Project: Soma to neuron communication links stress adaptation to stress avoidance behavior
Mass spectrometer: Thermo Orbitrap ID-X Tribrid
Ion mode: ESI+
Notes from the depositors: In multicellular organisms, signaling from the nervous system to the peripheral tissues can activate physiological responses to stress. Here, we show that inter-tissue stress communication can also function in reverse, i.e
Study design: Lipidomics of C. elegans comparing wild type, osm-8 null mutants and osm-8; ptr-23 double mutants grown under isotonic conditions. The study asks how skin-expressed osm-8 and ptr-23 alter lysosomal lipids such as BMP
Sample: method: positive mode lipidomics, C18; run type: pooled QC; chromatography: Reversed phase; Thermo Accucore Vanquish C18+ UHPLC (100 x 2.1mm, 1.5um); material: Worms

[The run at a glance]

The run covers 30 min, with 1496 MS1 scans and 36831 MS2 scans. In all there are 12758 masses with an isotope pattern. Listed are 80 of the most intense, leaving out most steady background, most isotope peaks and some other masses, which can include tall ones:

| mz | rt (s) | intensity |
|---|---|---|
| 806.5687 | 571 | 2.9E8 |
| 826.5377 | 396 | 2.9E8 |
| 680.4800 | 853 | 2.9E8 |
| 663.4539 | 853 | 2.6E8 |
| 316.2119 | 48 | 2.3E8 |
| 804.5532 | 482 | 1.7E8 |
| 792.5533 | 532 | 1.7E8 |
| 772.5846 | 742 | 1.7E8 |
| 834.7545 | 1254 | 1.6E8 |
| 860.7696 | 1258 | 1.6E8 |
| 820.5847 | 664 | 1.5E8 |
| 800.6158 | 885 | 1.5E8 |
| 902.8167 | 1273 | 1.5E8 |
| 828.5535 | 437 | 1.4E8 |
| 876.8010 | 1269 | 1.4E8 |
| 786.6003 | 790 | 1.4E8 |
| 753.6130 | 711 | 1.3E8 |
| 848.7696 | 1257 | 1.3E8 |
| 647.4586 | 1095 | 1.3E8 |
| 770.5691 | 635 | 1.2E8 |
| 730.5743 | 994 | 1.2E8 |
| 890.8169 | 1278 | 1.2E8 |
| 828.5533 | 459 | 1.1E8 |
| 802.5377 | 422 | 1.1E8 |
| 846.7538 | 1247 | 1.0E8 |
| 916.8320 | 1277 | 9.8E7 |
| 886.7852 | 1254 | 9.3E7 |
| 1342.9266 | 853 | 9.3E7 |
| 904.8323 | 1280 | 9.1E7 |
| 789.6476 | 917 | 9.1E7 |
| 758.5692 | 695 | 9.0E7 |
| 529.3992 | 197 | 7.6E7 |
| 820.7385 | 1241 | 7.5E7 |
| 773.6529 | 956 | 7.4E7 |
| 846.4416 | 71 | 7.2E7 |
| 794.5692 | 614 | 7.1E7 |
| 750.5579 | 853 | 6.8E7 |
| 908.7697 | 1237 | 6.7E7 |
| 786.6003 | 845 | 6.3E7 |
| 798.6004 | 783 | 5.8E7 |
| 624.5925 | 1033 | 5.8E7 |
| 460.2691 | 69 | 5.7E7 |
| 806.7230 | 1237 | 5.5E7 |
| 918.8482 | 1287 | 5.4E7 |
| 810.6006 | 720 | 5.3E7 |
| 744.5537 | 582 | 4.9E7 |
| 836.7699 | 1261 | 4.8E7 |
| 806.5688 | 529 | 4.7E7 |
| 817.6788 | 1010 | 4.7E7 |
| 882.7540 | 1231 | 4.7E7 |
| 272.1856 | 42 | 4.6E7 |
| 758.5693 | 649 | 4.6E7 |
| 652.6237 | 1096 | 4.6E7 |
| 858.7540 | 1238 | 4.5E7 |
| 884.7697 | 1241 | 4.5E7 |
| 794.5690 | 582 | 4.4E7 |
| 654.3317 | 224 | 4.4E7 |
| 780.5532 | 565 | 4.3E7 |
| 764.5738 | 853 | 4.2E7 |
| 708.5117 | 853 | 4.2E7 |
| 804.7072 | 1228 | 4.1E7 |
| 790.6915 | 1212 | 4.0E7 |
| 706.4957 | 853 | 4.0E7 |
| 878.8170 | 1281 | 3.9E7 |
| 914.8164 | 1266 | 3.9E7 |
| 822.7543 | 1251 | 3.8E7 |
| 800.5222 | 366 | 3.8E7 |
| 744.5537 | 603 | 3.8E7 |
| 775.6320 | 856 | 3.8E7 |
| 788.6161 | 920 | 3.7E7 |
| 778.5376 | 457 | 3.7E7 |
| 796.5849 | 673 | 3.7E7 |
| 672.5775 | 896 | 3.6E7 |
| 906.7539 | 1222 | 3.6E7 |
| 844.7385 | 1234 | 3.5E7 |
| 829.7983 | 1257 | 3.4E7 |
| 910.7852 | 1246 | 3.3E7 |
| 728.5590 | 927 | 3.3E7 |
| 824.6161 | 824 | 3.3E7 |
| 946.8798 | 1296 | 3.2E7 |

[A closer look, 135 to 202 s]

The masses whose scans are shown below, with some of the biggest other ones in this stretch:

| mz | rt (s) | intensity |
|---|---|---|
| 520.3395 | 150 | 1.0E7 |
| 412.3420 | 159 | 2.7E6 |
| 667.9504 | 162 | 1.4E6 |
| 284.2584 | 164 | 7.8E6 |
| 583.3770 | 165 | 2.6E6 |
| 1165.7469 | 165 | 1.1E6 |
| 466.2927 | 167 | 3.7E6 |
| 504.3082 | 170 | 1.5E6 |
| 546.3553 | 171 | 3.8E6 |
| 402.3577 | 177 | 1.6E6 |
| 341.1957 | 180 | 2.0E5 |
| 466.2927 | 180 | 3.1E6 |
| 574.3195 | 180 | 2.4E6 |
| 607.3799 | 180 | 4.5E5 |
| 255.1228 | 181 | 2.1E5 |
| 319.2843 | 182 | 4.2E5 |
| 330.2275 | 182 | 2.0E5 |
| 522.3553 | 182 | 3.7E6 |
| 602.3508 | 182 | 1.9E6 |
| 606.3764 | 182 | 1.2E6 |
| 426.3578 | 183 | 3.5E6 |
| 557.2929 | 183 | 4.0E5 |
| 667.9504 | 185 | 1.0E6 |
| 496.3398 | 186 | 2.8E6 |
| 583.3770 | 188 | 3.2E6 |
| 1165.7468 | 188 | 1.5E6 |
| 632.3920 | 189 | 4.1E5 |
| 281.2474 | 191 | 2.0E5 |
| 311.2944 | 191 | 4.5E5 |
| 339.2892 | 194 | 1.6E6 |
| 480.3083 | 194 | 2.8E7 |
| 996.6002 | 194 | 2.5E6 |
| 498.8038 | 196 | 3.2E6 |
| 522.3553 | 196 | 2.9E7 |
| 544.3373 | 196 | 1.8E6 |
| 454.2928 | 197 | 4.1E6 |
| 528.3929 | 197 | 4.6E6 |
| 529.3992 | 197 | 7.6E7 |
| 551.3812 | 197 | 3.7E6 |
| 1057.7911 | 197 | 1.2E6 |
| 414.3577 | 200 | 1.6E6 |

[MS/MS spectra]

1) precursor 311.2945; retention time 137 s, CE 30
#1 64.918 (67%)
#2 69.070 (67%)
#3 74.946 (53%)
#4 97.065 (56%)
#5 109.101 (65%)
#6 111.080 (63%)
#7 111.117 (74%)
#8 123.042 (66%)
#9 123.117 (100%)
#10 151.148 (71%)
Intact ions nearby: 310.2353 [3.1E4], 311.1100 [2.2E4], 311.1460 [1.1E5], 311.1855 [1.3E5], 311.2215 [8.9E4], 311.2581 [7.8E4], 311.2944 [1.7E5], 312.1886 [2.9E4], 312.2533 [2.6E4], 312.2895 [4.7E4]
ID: The ion is C20H39O2+.
Peak formulas, by exact mass: m/z 69.070 C5H9+ | m/z 97.065 C6H9O+ | m/z 109.101 C8H13+ | m/z 111.080 C7H11O+ | m/z 111.117 C8H15+ | m/z 123.117 C9H15+ | m/z 151.148 C11H19+

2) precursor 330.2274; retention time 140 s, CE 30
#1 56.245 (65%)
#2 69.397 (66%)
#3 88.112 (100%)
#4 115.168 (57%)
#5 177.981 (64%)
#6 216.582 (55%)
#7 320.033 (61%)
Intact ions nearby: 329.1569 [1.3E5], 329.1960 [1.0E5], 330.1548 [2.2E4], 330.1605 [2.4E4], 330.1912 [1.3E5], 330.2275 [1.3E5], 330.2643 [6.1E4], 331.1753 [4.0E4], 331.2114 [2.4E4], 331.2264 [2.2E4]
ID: Best ion formula, uncertain: C17H32NO5+. This scan alone may not settle the call. Some main peaks are unassigned, so the spectrum may be mixed. The spectrum may be mixed.

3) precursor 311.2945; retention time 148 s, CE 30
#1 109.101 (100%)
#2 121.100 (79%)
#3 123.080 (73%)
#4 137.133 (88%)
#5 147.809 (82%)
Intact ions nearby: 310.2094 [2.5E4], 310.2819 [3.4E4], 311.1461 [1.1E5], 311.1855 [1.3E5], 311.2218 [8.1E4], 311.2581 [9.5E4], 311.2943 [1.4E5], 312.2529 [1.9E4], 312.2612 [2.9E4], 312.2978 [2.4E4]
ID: The ion is C20H39O2+.
Peak formulas, by exact mass: m/z 109.101 C8H13+ | m/z 121.100 C9H13+ | m/z 123.080 C8H11O+ | m/z 137.133 C10H17+

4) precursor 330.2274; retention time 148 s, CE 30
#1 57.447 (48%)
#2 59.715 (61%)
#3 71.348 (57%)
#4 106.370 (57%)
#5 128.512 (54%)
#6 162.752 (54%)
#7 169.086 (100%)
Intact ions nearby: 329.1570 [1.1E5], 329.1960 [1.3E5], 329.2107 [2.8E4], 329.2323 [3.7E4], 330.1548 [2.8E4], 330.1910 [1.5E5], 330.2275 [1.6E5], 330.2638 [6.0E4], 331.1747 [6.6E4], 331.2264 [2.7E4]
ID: Best ion formula, uncertain: C17H32NO5+. This scan alone may not settle the call. Some main peaks are unassigned, so the spectrum may be mixed. The spectrum may be mixed.

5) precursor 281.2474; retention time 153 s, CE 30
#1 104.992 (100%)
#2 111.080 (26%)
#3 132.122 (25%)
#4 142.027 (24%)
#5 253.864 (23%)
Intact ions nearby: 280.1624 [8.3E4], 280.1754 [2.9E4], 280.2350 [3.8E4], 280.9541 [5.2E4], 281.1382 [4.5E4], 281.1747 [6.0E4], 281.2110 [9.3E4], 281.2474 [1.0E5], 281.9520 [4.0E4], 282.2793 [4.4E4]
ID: Best ion formula, uncertain: C18H33O2+. This scan alone may not settle the call. Some main peaks are unassigned, so the spectrum may be mixed. The spectrum may be mixed.

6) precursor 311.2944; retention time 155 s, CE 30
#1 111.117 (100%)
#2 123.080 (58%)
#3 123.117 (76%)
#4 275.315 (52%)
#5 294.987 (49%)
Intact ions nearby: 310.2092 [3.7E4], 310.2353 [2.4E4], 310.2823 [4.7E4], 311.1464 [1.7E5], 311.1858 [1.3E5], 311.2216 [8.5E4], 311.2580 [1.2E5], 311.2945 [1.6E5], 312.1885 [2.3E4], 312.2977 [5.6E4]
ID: The ion is C20H39O2+.
Peak formulas, by exact mass: m/z 111.117 C8H15+ | m/z 123.080 C8H11O+ | m/z 123.117 C9H15+
Ranked candidates for C20H38O2 [M+H]+: 13E-Octadecenyl acetate, CCCCC=CCCCCCCCCCCCCOC(C)=O 18% | none of these 82%

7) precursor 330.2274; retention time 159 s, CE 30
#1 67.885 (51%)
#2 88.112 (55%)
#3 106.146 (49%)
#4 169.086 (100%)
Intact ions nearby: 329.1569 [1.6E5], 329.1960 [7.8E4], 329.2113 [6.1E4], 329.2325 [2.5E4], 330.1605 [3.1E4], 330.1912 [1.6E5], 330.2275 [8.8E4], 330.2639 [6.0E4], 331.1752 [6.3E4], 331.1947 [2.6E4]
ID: The ion is C17H32NO5+.
Peak formulas, by exact mass: m/z 88.112 C5H14N+ | m/z 169.086 C9H13O3+

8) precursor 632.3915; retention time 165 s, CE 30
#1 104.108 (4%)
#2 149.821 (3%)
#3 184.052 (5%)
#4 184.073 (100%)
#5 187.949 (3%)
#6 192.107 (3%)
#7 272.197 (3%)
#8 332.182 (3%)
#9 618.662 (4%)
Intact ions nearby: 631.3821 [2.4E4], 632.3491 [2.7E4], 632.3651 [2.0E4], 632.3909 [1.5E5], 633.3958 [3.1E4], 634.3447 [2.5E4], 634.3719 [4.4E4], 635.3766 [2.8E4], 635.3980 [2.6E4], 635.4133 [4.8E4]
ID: The ion is C32H59NO9P+.
Peak formulas, by exact mass: m/z 184.073 C5H15NO4P+

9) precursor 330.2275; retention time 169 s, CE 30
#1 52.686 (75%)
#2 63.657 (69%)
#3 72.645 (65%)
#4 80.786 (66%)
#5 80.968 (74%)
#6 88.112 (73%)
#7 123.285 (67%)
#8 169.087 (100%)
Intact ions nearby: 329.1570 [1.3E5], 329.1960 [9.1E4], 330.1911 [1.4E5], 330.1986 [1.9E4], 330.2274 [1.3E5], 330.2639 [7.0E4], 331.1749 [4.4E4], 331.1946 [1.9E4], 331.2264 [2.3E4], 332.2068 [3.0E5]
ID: Best ion formula, uncertain: C17H32NO5+. Some main peaks are unassigned, so the spectrum may be mixed. The spectrum may be mixed.

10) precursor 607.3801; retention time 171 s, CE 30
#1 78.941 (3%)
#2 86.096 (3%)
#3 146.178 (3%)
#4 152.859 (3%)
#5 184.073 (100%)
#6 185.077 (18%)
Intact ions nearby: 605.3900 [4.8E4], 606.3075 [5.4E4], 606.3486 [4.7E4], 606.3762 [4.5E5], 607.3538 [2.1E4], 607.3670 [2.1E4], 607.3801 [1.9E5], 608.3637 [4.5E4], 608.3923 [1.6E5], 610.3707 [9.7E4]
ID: Best ion formula, uncertain: C30H57NO9P+. What was isolated is the M+1 isotope of that ion.

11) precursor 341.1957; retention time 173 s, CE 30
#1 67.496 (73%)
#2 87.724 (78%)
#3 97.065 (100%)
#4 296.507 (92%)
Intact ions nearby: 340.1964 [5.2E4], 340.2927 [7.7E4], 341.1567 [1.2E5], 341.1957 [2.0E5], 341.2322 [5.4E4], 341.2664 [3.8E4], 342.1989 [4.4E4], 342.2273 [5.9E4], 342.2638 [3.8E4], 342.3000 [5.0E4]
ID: Best ion formula, uncertain: C18H29O6+. This scan alone may not settle the call. The spectrum may be mixed.

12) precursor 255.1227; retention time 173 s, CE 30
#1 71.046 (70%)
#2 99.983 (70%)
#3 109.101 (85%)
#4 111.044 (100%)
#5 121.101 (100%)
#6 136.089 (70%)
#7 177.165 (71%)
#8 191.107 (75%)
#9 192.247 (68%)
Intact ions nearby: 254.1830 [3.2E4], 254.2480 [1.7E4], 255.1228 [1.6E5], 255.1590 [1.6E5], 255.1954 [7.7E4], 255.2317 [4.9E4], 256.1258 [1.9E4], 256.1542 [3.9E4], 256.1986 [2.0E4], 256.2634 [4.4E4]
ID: The ion is C13H19O5+. This scan alone may not settle the call. The spectrum may be mixed.
Peak formulas, by exact mass: m/z 109.101 C8H13+ | m/z 111.044 C6H7O2+ | m/z 121.101 C9H13+ | m/z 136.089 C9H12O+• | m/z 191.107 C12H15O2+ (loss of CH2O2 + H2O)

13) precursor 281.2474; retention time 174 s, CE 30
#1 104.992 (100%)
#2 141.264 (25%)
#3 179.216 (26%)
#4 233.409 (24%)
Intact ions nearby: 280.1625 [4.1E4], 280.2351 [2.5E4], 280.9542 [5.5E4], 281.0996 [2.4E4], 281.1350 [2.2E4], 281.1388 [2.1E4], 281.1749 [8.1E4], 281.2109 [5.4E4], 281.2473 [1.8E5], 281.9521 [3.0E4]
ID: Best ion formula, uncertain: C18H33O2+. This scan alone may not settle the call. Some main peaks are unassigned, so the spectrum may be mixed. The spectrum may be mixed.

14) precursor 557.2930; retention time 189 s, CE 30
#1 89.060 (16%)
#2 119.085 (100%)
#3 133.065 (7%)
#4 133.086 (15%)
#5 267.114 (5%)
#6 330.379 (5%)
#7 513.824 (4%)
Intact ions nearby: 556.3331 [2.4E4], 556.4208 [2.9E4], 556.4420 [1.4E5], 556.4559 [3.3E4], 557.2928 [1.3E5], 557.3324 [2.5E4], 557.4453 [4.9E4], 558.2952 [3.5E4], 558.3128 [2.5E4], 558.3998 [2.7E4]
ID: By mass alone: 133.086 C6H13O3+, 119.085 C9H11+, 89.060 C4H9O2+.

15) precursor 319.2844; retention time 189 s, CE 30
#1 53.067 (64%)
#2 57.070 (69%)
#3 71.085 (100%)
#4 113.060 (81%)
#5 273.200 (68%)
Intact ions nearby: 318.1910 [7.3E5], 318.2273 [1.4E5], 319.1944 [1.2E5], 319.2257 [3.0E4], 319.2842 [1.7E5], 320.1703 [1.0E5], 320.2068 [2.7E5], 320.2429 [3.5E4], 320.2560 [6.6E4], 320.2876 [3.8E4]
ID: Best ion formula, uncertain: C18H39O4+. The spectrum may be mixed.
Peak formulas, by exact mass: m/z 57.070 C4H9+ | m/z 71.085 C5H11+ | m/z 113.060 C6H9O2+
Ranked candidates for C18H38O4 [M+H]+: Triethylene Glycol Monododecyl Ether, CCCCCCCCCCCCOCCOCCOCCO 18% | none of these 82%

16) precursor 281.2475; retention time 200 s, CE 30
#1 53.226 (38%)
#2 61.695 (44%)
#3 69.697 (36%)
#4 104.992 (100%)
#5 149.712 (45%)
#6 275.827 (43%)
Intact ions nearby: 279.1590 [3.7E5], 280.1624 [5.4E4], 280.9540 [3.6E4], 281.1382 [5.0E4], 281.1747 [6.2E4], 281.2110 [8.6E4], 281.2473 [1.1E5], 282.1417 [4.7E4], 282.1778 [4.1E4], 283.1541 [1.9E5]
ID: Best ion formula, uncertain: C18H33O2+. This scan alone may not settle the call. Some main peaks are unassigned, so the spectrum may be mixed. The spectrum may be mixed.

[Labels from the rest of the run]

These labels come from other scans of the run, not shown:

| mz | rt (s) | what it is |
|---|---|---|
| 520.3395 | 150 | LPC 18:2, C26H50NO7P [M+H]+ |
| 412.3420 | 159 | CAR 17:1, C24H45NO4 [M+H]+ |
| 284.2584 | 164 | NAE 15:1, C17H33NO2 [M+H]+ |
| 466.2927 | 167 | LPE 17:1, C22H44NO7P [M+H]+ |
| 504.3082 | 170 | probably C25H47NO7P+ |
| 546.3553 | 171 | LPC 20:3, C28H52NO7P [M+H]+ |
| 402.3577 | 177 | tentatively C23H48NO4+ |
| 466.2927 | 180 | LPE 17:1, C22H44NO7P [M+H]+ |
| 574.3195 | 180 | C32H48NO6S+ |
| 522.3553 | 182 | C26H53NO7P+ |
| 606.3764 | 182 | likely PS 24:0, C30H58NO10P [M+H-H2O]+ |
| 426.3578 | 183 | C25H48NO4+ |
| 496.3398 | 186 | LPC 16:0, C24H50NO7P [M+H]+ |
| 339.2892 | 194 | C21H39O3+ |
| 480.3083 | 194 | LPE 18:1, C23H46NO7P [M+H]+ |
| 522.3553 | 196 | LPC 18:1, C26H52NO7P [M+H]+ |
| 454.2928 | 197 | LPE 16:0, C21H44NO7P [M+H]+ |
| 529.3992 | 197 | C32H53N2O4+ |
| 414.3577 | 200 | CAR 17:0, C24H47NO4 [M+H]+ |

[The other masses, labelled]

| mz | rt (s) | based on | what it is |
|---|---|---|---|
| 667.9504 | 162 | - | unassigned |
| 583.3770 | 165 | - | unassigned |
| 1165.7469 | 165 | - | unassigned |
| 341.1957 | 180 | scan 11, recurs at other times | tentatively C18H29O6+ (the spectrum may be mixed) (perhaps background, or a peak's tail) |
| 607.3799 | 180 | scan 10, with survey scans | probably an isotope peak of 606.3764 |
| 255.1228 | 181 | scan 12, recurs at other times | probably C13H19O5+ (the spectrum may be mixed) (perhaps background, or a peak's tail) |
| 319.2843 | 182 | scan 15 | tentatively C18H39O4+ (the spectrum may be mixed) |
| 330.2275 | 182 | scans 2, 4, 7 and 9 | tentatively C17H32NO5+ (the spectrum may be mixed) |
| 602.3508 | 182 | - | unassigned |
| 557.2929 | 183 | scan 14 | unassigned |
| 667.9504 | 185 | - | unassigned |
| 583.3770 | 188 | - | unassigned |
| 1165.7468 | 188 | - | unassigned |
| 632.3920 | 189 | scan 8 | C32H59NO9P+ |
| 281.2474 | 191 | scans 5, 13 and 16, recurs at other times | tentatively C18H33O2+ (the spectrum may be mixed) (perhaps background, or a peak's tail) |
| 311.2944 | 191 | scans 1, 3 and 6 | C20H39O2+ |
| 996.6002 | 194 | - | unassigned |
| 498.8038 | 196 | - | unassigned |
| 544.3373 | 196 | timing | probably [M+Na]+ of the molecule that gives 522.3553 (LPC 18:1) |
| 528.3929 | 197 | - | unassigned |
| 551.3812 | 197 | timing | probably [M+Na]+ of the molecule that gives 529.3992 (C32H52N2O4) |
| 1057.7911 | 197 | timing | probably [2M+H]+ of the molecule that gives 529.3992 (C32H52N2O4) |

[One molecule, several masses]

- At 196 s, 2 masses probably come from one molecule, LPC 18:1 (C26H52NO7P): 522.3553 [M+H]+ and 544.3373 [M+Na]+.
- At 197 s, 3 masses probably come from one molecule, C32H52N2O4: 529.3992 [M+H]+, 551.3812 [M+Na]+ and 1057.7911 [2M+H]+.